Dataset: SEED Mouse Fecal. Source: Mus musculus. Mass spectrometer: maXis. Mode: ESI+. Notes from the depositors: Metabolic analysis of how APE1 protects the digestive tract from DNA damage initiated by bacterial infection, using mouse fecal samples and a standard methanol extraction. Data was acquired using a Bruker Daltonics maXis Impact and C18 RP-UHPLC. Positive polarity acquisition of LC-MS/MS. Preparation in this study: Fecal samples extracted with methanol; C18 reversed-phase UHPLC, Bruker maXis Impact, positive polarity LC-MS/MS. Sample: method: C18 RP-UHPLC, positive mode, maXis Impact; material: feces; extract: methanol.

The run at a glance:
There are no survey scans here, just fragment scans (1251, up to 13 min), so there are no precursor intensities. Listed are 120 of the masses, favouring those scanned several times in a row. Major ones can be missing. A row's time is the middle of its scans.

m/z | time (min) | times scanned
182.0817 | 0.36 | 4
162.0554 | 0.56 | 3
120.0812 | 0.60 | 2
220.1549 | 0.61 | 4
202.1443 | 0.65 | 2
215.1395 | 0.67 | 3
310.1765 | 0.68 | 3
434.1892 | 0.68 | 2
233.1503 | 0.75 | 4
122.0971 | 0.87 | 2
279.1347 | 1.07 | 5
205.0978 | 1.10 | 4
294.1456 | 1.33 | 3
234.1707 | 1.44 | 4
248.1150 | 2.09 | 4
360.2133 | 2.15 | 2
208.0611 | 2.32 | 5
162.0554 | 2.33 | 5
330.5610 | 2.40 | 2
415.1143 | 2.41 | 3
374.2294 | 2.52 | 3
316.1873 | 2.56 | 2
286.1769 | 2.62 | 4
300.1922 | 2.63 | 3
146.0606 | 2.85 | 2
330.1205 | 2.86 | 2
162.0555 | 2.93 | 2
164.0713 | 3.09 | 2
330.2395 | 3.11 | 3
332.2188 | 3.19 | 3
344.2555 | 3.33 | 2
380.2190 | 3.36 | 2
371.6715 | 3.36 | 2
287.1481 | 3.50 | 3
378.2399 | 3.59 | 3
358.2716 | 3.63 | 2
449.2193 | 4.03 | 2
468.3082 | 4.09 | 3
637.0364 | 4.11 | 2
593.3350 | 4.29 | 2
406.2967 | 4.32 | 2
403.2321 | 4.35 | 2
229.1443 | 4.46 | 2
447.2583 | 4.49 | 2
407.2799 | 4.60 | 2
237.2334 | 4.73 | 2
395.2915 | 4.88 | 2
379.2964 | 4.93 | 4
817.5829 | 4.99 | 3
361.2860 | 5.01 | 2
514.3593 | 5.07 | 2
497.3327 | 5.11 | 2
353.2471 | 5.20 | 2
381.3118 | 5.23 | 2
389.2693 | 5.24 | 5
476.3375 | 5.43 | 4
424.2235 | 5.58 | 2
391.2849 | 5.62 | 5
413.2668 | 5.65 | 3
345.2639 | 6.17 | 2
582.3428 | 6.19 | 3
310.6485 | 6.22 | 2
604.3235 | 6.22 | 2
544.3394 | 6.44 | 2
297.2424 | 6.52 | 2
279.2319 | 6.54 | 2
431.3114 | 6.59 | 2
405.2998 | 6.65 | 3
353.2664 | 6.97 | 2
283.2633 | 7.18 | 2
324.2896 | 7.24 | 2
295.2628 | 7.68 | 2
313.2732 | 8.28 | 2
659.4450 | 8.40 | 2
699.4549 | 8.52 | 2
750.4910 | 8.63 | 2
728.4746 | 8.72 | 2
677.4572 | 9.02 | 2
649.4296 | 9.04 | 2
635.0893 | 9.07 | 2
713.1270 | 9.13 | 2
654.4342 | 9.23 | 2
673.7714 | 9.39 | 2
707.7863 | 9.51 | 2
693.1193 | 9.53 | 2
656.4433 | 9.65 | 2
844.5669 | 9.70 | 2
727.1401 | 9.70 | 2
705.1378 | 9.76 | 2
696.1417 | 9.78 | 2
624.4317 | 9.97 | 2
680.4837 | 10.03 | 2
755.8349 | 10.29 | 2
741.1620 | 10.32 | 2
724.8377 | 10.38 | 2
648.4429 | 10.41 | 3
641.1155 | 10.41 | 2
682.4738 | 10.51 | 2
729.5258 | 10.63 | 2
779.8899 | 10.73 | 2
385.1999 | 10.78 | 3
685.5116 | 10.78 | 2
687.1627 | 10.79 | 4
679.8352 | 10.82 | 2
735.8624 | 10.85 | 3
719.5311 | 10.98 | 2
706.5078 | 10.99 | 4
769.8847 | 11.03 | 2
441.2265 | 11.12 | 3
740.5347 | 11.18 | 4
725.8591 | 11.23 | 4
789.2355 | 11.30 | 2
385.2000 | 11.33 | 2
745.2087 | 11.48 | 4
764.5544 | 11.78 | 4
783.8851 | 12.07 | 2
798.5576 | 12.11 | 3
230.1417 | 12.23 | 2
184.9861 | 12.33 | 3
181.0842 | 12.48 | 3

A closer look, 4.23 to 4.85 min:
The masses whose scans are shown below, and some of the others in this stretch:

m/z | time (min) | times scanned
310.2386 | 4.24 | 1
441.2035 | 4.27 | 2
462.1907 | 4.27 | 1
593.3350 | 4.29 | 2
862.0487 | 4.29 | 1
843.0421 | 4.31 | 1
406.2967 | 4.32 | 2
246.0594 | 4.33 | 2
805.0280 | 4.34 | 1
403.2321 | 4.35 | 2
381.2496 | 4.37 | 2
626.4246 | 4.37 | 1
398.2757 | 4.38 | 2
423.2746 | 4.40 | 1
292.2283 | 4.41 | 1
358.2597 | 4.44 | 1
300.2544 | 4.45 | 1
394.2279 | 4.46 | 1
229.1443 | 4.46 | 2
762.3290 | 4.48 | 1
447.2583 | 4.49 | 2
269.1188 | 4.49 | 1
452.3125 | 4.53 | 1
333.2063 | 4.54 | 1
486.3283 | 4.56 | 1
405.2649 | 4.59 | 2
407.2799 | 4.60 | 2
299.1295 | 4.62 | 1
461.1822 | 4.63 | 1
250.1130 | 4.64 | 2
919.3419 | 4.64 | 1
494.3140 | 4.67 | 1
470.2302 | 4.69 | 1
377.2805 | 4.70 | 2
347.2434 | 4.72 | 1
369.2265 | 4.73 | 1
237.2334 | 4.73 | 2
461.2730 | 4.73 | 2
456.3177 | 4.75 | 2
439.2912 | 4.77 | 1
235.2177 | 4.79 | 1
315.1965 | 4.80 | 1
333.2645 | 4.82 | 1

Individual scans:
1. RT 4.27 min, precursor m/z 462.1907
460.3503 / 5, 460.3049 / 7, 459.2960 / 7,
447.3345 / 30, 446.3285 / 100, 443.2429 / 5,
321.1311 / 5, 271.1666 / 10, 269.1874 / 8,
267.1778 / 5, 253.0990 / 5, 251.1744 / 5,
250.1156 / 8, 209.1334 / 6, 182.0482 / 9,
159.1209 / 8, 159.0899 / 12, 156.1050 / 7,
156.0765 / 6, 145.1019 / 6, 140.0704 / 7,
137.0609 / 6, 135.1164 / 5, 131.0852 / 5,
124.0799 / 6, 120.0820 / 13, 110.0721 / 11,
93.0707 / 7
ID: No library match. No formula scored well. Fragments with one fitting formula: 145.1019 C11H13+, 120.0820 C8H10N+, 93.0707 C7H9+.

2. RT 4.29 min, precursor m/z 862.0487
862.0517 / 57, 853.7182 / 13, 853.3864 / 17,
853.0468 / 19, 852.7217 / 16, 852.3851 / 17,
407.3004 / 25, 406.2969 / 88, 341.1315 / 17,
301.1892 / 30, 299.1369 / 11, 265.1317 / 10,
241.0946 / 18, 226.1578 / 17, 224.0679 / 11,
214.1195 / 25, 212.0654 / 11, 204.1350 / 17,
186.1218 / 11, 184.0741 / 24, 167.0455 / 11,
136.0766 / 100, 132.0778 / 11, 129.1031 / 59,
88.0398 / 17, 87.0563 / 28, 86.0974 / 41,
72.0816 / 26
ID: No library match. No formula scored well. Fragments with one fitting formula: 88.0398 C3H6NO2+, 87.0563 C3H7N2O+, 86.0974 C5H12N+, 72.0816 C4H10N+.

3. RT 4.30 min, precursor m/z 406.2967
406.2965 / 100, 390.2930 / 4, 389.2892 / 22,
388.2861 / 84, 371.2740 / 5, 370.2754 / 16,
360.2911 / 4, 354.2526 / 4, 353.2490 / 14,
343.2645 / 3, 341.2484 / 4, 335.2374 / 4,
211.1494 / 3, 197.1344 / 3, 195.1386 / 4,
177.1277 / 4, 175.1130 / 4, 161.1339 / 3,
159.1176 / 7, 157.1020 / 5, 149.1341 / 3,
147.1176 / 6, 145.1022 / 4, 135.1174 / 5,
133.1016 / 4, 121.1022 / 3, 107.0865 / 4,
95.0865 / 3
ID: The ion is C24H40NO4+. Confidence 1.00. Class: Steroids and steroid derivatives.
Peak assignments:
- 406.2965 precursor
- 388.2861 C24H38NO3+ loss of H2O
- 370.2754 C24H36NO2+ loss of 2 H2O
- 360.2911 C23H38NO2+ loss of CH2O2
- 353.2490 C24H33O2+ loss of 2 H2O + NH3
- 341.2484 C23H33O2+
- 335.2374 C24H31O+
- 195.1386 C12H19O2+
- 177.1277 C12H17O+
- 175.1130 C12H15O+
- 159.1176 C12H15+
- 157.1020 C12H13+
- 147.1176 C11H15+
- 145.1022 C11H13+
- 135.1174 C10H15+
- 133.1016 C10H13+
- 107.0865 C8H11+
- 95.0865 C7H11+

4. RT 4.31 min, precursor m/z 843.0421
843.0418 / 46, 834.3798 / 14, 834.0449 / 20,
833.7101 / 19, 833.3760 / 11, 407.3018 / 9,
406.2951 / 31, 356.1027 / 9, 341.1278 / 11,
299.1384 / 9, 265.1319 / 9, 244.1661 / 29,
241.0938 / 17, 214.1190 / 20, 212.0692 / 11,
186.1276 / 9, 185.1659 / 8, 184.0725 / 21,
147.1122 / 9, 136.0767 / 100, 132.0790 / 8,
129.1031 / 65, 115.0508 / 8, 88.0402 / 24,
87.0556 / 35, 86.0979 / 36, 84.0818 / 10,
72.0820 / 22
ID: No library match. No formula scored well. Fragments with one fitting formula: 147.1122 C6H15N2O2+, 136.0767 C8H10NO+, 88.0402 C3H6NO2+, 87.0556 C3H7N2O+, 86.0979 C5H12N+, 84.0818 C5H10N+, 72.0820 C4H10N+. Often a marker: 136.0767 (tyrosine immonium); isomers are possible.

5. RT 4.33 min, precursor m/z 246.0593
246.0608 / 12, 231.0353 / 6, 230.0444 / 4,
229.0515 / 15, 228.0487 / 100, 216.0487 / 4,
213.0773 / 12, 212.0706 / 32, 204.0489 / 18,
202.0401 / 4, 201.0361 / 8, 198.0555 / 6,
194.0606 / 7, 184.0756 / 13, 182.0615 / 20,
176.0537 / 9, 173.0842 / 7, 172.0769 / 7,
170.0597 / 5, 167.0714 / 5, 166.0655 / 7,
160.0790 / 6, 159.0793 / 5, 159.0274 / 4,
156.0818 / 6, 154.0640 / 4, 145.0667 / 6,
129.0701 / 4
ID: C13H12NO2S+; most likely C13H11NO2S as [M+H]+. No structure assigned. Confidence 0.98.
Peak assignments:
- 246.0608 precursor
- 228.0487 C13H10NOS+ loss of H2O
- 216.0487 C12H10NOS+ loss of CH2O
- 212.0706 C13H10NO2+ loss of H2S
- 204.0489 C11H10NOS+ loss of C2H2O
- 201.0361 C12H9OS+ loss of CH3NO
- 198.0555 C12H8NO2+ loss of CH4S
- 194.0606 C13H8NO+
- 184.0756 C12H10NO+ loss of CH2OS
- 182.0615 C12H8NO+ loss of CH4OS
- 176.0537 C10H10NS+ loss of C3H2O2
- 172.0769 C11H10NO+ loss of C2H2OS
- 170.0597 C11H8NO+ loss of C2H4OS
- 166.0655 C12H8N+ loss of CH4O2S
- 156.0818 C11H10N+ loss of C2H2O2S

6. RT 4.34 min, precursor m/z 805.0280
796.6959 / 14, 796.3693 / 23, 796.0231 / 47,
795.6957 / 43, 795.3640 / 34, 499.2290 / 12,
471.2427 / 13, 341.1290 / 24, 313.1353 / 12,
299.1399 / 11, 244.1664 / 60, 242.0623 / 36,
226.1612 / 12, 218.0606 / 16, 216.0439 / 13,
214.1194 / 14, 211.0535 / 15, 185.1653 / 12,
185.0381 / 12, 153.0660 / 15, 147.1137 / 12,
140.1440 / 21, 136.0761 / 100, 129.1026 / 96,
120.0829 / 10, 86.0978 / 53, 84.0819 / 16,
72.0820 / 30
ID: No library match. No formula scored well. Fragments with one fitting formula: 140.1440 C9H18N+, 86.0978 C5H12N+, 84.0819 C5H10N+, 72.0820 C4H10N+. Often a marker: 86.0978 (leucine or isoleucine immonium), 84.0819 (lysine or pipecolate immonium); isomers are possible.

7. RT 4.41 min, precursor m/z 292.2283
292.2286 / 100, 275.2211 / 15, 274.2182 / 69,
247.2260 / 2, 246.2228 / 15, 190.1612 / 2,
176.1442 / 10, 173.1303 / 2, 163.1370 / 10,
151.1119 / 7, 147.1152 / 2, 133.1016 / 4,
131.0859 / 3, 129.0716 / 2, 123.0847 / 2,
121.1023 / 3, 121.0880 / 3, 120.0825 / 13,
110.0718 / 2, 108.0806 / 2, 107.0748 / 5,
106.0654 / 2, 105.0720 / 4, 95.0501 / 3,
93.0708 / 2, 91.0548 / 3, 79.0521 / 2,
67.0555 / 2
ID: C18H30NO2+; most likely C18H29NO2 as [M+H]+. No structure assigned. Confidence 0.95.
Peak assignments:
- 292.2286 precursor
- 274.2182 C18H28NO+ loss of H2O
- 246.2228 C17H28N+ loss of CH2O2
- 176.1442 C12H18N+
- 163.1370 C11H17N+•
- 151.1119 C10H15O+
- 133.1016 C10H13+
- 131.0859 C10H11+
- 95.0501 C6H7O+
- 91.0548 C7H7+

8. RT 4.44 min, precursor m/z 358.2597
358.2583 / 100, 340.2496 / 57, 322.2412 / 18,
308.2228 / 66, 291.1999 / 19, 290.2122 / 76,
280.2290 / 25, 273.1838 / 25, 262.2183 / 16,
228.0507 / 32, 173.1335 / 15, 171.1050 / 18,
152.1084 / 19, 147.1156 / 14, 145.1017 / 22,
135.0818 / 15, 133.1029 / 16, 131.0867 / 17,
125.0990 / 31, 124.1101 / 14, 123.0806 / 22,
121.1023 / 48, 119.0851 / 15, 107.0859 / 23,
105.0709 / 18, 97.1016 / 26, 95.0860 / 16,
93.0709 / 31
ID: C19H36NO5+; most likely C19H35NO5 as [M+H]+. No structure assigned. Confidence 0.85.
Peak assignments:
- 358.2583 precursor
- 340.2496 C19H34NO4+ loss of H2O
- 322.2412 C19H32NO3+ loss of 2 H2O
- 308.2228 C18H30NO3+
- 290.2122 C18H28NO2+
- 280.2290 C17H30NO2+ loss of C2H6O3
- 262.2183 C17H28NO+
- 173.1335 C13H17+
- 171.1050 C12H13N+•
- 152.1084 C9H14NO+
- 145.1017 C11H13+
- 135.0818 C9H11O+
- 131.0867 C10H11+
- 123.0806 C8H11O+
- 121.1023 C9H13+
- 119.0851 C9H11+
- 107.0859 C8H11+
- 105.0709 C8H9+
- 97.1016 C7H13+
- 95.0860 C7H11+
- 93.0709 C7H9+

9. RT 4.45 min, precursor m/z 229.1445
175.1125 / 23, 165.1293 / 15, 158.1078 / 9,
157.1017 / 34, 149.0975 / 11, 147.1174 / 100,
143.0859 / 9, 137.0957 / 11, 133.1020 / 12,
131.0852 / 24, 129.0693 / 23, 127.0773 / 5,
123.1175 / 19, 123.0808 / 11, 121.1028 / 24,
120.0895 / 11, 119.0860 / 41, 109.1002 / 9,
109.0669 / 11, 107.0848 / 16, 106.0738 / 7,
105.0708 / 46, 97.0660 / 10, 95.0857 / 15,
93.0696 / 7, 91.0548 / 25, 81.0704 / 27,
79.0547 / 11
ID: [M+H]+ of C12H20O4. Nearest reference: FA 12:2;O2; the fit is partial. Belongs to fatty acid.
Peak assignments:
- 175.1125 C12H15O+ loss of 3 H2O
- 157.1017 C12H13+
- 147.1174 C11H15+
- 133.1020 C10H13+
- 131.0852 C10H11+
- 129.0693 C10H9+
- 123.1175 C9H15+
- 123.0808 C8H11O+
- 119.0860 C9H11+
- 107.0848 C8H11+
- 105.0708 C8H9+
- 97.0660 C6H9O+
- 95.0857 C7H11+
- 93.0696 C7H9+
- 91.0548 C7H7+
- 81.0704 C6H9+
- 79.0547 C6H7+

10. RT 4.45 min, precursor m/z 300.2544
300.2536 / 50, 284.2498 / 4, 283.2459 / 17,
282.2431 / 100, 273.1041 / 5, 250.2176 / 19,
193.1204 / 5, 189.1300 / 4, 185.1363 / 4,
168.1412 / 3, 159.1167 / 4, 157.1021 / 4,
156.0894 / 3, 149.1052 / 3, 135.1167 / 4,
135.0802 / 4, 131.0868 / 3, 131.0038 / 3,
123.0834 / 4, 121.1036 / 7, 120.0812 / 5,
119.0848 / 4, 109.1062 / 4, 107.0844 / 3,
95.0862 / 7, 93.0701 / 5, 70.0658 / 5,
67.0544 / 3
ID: C17H34NO3+ fits the precursor's mass; [M+H]+ of C17H33NO3. Structure not assigned.
Peak assignments:
- 300.2536 precursor
- 282.2431 C17H32NO2+ loss of H2O
- 250.2176 C16H28NO+
- 120.0812 C8H10N+
- 119.0848 C9H11+
- 95.0862 C7H11+
- 93.0701 C7H9+
- 70.0658 C4H8N+

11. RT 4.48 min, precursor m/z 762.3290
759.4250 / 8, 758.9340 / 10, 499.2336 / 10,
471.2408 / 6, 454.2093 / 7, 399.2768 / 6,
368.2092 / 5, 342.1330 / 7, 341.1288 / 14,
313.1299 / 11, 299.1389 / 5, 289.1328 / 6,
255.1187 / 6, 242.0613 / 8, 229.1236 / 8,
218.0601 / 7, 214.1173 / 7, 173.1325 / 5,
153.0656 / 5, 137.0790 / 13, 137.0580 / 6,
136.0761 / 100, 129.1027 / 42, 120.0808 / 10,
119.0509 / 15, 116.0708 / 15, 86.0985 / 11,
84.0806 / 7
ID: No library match. No formula scored well. Fragments with one fitting formula: 120.0808 C8H10N+, 116.0708 C5H10NO2+, 84.0806 C5H10N+.

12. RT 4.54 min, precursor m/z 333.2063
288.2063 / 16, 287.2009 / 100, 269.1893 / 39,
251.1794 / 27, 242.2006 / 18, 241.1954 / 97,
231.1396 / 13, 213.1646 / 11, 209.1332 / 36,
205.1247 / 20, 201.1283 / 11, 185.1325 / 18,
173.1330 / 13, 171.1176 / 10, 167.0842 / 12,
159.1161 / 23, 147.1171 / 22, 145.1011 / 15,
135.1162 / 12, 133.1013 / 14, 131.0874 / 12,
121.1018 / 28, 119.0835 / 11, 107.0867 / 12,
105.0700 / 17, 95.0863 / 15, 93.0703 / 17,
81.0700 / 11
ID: C20H29O4+; most likely C20H28O4 as [M+H]+. No structure assigned. Confidence 0.92.
Peak assignments:
- 287.2009 C19H27O2+ loss of CH2O2
- 269.1893 C19H25O+ loss of CH2O2 + H2O
- 251.1794 C19H23+
- 241.1954 C18H25+ loss of C2H4O4
- 231.1396 C15H19O2+
- 213.1646 C16H21+
- 201.1283 C14H17O+
- 185.1325 C14H17+
- 173.1330 C13H17+
- 171.1176 C13H15+
- 147.1171 C11H15+
- 145.1011 C11H13+
- 135.1162 C10H15+
- 133.1013 C10H13+
- 121.1018 C9H13+
- 107.0867 C8H11+
- 105.0700 C8H9+
- 95.0863 C7H11+
- 93.0703 C7H9+
- 81.0700 C6H9+

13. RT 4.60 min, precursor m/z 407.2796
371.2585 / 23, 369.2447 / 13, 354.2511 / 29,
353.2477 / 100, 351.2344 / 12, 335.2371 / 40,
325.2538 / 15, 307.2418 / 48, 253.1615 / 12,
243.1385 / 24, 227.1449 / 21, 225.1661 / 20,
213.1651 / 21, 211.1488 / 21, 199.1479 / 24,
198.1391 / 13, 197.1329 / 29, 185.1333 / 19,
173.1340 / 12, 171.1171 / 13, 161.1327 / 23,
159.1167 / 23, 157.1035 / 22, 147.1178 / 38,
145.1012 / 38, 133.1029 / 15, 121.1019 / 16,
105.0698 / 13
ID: [M+H]+ of C24H38O5. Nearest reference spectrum 3-alpha-7-beta-12-keto, CC(CCC(=O)O)C1CCC2C3C(O)CC4CC(O)CCC4(C)C3CC(=O)C12C; the fit is partial, so an isomer is as likely. Compound class: Steroids and steroid derivatives.
Peak assignments:
- 371.2585 C24H35O3+ loss of 2 H2O
- 353.2477 C24H33O2+ loss of 3 H2O
- 335.2371 C24H31O+
- 325.2538 C23H33O+
- 307.2418 C23H31+
- 213.1651 C16H21+
- 211.1488 C16H19+
- 199.1479 C15H19+
- 197.1329 C15H17+
- 185.1333 C14H17+
- 173.1340 C13H17+
- 171.1171 C13H15+
- 161.1327 C12H17+
- 159.1167 C12H15+
- 147.1178 C11H15+
- 145.1012 C11H13+
- 121.1019 C9H13+
- 105.0698 C8H9+

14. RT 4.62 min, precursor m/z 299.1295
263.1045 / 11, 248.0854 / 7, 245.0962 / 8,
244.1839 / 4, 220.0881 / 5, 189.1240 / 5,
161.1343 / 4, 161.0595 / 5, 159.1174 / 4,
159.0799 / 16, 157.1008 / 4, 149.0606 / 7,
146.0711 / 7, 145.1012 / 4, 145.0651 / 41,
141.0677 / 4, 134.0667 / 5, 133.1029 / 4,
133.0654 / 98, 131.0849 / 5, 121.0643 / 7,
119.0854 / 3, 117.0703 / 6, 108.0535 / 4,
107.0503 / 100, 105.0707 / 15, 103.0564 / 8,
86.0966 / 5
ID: C18H18O4, [M+H]+: Enterolactone or an isomer (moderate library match). C(c1cccc(O)c1)C1COC(=O)C1Cc1cccc(O)c1. Compound class: Lignans, neolignans and related compounds > Furanoid lignans.
Peak assignments:
- 245.0962 C18H13O+ loss of 3 H2O
- 161.0595 C10H9O2+
- 159.0799 C11H11O+
- 149.0606 C9H9O2+
- 145.0651 C10H9O+
- 133.0654 C9H9O+
- 121.0643 C8H9O+
- 107.0503 C7H7O+
- 105.0707 C8H9+

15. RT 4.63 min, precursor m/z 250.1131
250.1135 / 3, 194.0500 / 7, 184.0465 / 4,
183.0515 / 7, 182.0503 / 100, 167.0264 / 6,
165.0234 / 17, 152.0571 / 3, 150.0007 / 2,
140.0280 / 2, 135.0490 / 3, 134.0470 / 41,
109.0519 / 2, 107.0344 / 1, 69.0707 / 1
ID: C11H16N5S+; most likely C11H15N5S as [M+H]+. No structure assigned. Confidence 0.98. Class: Imidazopyrimidines.
Ranked candidates for C11H15N5S [M+H]+:
- N-(3-methylbut-2-enyl)-2-methylsulfanyl-7H-purin-6-amine, CSc1nc(NCC=C(C)C)c2[nH]cnc2n1 34%
- none of these 66%
Peak assignments:
- 250.1135 precursor
- 194.0500 C7H8N5S+ loss of C4H8
- 182.0503 C6H8N5S+ loss of C5H8
- 165.0234 C6H5N4S+ loss of C5H11N
- 134.0470 C5H4N5+

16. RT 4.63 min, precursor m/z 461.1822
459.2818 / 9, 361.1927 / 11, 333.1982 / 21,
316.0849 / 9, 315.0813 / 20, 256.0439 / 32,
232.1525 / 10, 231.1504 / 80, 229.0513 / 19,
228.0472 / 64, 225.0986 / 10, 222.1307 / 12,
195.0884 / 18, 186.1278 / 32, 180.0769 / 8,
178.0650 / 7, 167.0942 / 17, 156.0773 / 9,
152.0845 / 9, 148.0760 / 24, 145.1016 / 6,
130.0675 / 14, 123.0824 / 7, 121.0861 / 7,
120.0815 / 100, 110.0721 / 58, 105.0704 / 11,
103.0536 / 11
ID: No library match. No formula scored well. Fragments with one fitting formula: 145.1016 C11H13+, 120.0815 C8H10N+, 105.0704 C8H9+. Often a marker: 120.0815 (phenylalanine immonium); isomers are possible.

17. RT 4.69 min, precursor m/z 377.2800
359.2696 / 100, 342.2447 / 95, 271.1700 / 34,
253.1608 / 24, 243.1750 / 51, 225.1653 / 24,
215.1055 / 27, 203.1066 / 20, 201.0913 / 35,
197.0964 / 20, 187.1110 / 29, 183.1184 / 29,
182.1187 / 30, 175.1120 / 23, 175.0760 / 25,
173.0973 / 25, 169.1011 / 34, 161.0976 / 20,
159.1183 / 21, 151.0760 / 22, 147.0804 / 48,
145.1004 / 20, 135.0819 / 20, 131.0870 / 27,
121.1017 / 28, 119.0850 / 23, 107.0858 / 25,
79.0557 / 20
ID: C22H37N2O3+; most likely C22H36N2O3 as [M+H]+. No structure assigned. Confidence 0.71.
Peak assignments:
- 359.2696 C22H35N2O2+ loss of H2O
- 342.2447 C22H32NO2+ loss of H2O + NH3
- 243.1750 C17H23O+
- 203.1066 C13H15O2+
- 201.0913 C13H13O2+
- 197.0964 C14H13O+
- 183.1184 C14H15+
- 182.1187 C10H16NO2+
- 175.1120 C12H15O+
- 175.0760 C11H11O2+
- 173.0973 C12H13O+
- 169.1011 C13H13+
- 161.0976 C11H13O+
- 159.1183 C12H15+
- 151.0760 C9H11O2+
- 147.0804 C10H11O+
- 135.0819 C9H11O+
- 131.0870 C10H11+
- 121.1017 C9H13+
- 119.0850 C9H11+
- 107.0858 C8H11+
- 79.0557 C6H7+

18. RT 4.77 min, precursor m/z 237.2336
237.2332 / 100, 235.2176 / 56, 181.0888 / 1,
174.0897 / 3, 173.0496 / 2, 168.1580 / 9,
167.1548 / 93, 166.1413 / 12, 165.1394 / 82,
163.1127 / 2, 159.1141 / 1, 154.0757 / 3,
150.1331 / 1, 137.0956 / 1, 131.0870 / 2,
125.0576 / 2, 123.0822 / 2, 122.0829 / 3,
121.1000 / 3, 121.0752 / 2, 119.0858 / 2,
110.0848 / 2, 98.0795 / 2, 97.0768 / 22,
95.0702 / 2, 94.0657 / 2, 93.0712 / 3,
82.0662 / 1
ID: The ion is C15H29N2+. Confidence 0.99.
Peak assignments:
- 237.2332 precursor
- 167.1548 C10H19N2+ loss of C5H10
- 165.1394 C10H17N2+ loss of C5H12
- 97.0768 C5H9N2+

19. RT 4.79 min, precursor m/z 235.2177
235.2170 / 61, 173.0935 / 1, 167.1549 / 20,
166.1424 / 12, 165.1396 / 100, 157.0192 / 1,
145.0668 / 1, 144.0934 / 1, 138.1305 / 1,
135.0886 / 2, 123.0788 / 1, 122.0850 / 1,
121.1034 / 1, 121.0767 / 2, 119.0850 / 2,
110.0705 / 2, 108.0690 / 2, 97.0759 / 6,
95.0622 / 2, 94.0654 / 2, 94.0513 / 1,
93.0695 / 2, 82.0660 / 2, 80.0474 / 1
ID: The ion is C15H27N2+. Confidence 0.93.
Peak assignments:
- 235.2170 precursor
- 167.1549 C10H19N2+ loss of C5H8
- 165.1396 C10H17N2+ loss of C5H10
- 97.0759 C5H9N2+

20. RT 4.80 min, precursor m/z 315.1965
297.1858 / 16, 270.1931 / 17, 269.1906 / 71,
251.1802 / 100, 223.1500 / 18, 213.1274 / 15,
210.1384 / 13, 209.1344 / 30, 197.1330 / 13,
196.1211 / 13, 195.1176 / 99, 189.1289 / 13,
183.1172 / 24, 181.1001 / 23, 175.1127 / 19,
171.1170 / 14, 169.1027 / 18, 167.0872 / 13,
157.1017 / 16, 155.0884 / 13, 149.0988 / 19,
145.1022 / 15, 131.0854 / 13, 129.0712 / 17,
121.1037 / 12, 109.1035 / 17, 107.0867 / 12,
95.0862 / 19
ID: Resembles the [M+H]+ spectrum of 7beta,18-Dihydroxykaurenolide (C=C1CC23CC1CCC2C1(C)CCCC2(CO)C(=O)OC(C21)C3O, m/z 333.2060); the precursor differs by -H2O. 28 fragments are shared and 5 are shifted. That gives C20H27O3+. The link is tentative.
Peak assignments:
- 297.1858 C20H25O2+ loss of H2O
- 269.1906 C19H25O+ loss of CH2O2
- 251.1802 C19H23+ loss of CH2O2 + H2O
- 223.1500 C17H19+ loss of C3H8O3
- 213.1274 C15H17O+
- 209.1344 C16H17+
- 197.1330 C15H17+
- 195.1176 C15H15+
- 183.1172 C14H15+
- 175.1127 C12H15O+
- 171.1170 C13H15+
- 169.1027 C13H13+
- 167.0872 C13H11+
- 157.1017 C12H13+
- 145.1022 C11H13+
- 131.0854 C10H11+
- 129.0712 C10H9+
- 107.0867 C8H11+
- 95.0862 C7H11+

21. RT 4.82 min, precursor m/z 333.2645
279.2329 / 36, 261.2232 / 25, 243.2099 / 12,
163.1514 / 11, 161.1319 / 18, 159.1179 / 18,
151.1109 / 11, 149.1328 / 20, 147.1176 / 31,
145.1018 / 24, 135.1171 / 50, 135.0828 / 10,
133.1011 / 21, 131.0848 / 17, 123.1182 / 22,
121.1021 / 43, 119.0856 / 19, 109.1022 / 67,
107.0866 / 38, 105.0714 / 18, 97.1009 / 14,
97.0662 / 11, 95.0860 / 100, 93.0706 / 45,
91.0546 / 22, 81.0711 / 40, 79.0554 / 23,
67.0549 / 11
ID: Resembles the [M+H]+ spectrum of 8-hydroxy-8-(3-octyloxiran-2-yl)octanoic acid (CCCCCCCCC1OC1C(O)CCCCCCC(=O)O, m/z 315.2530); the precursor differs by +H2O. (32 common, 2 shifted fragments) That gives C18H37O5+. Likely change: water added: a hydrated form, or a less dehydrated ion of the same compound. The formula is firmer than the structure.
Peak assignments:
- 279.2329 C18H31O2+ loss of 3 H2O
- 261.2232 C18H29O+
- 243.2099 C18H27+
- 161.1319 C12H17+
- 159.1179 C12H15+
- 149.1328 C11H17+
- 147.1176 C11H15+
- 135.1171 C10H15+
- 131.0848 C10H11+
- 123.1182 C9H15+
- 121.1021 C9H13+
- 119.0856 C9H11+
- 109.1022 C8H13+
- 107.0866 C8H11+
- 105.0714 C8H9+
- 97.1009 C7H13+
- 97.0662 C6H9O+
- 95.0860 C7H11+
- 93.0706 C7H9+
- 91.0546 C7H7+
- 81.0711 C6H9+
- 79.0554 C6H7+

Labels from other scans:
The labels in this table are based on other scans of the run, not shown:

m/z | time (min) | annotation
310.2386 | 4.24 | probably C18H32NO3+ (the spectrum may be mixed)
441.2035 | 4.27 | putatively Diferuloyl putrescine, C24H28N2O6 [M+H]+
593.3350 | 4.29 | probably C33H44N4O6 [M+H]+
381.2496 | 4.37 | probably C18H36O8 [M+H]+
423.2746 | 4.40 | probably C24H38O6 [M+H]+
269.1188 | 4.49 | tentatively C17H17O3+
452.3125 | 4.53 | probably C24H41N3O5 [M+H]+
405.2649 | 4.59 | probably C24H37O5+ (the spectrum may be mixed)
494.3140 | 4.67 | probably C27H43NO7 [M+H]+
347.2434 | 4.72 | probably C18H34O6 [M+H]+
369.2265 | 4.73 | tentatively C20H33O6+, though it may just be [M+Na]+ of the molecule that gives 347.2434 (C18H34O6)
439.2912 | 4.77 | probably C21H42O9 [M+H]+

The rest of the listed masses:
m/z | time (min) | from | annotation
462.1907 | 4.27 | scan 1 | no label
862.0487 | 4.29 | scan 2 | no label
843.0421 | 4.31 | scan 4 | no label
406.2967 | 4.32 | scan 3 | C24H40NO4+
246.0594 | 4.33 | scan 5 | probably C13H11NO2S [M+H]+
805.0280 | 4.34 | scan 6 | no label
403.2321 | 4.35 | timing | probably [M+Na]+ of the molecule that gives 381.2496 (C18H36O8)
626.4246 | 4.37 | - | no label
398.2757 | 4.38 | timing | probably [M+NH4]+ of the molecule that gives 381.2496 (C18H36O8)
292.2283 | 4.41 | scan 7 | probably C18H29NO2 [M+H]+
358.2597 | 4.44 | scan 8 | probably C19H35NO5 [M+H]+
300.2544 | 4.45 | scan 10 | probably C17H33NO3 [M+H]+
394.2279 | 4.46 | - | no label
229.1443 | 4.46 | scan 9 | tentatively FA 12:2;O2 or an isomer, C12H20O4 [M+H]+
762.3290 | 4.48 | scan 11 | no label
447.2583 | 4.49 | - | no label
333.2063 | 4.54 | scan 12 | probably C20H28O4 [M+H]+
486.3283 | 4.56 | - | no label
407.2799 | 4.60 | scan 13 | tentatively 3-alpha-7-beta-12-keto or an isomer, C24H38O5 [M+H]+
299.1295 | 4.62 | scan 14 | tentatively Enterolactone or an isomer, C18H18O4 [M+H]+
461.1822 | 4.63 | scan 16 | no label
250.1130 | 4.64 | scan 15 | probably C11H15N5S [M+H]+
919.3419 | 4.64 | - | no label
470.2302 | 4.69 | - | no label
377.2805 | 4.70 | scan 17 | probably C22H36N2O3 [M+H]+
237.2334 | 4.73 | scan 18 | C15H29N2+
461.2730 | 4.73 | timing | probably [M+Na]+ of the molecule that gives 439.2912 (C21H42O9)
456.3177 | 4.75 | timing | probably [M+NH4]+ of the molecule that gives 439.2912 (C21H42O9)
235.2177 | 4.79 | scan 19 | C15H27N2+
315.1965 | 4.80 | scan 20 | C20H27O3+
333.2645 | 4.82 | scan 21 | C18H37O5+

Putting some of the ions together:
- At 4.37 min, 3 masses probably come from one molecule, C18H36O8: 381.2496 [M+H]+, 403.2321 [M+Na]+ and 398.2757 [M+NH4]+.
- At 4.77 min, 3 masses probably come from one molecule, C21H42O9: 439.2912 [M+H]+, 461.2730 [M+Na]+ and 456.3177 [M+NH4]+.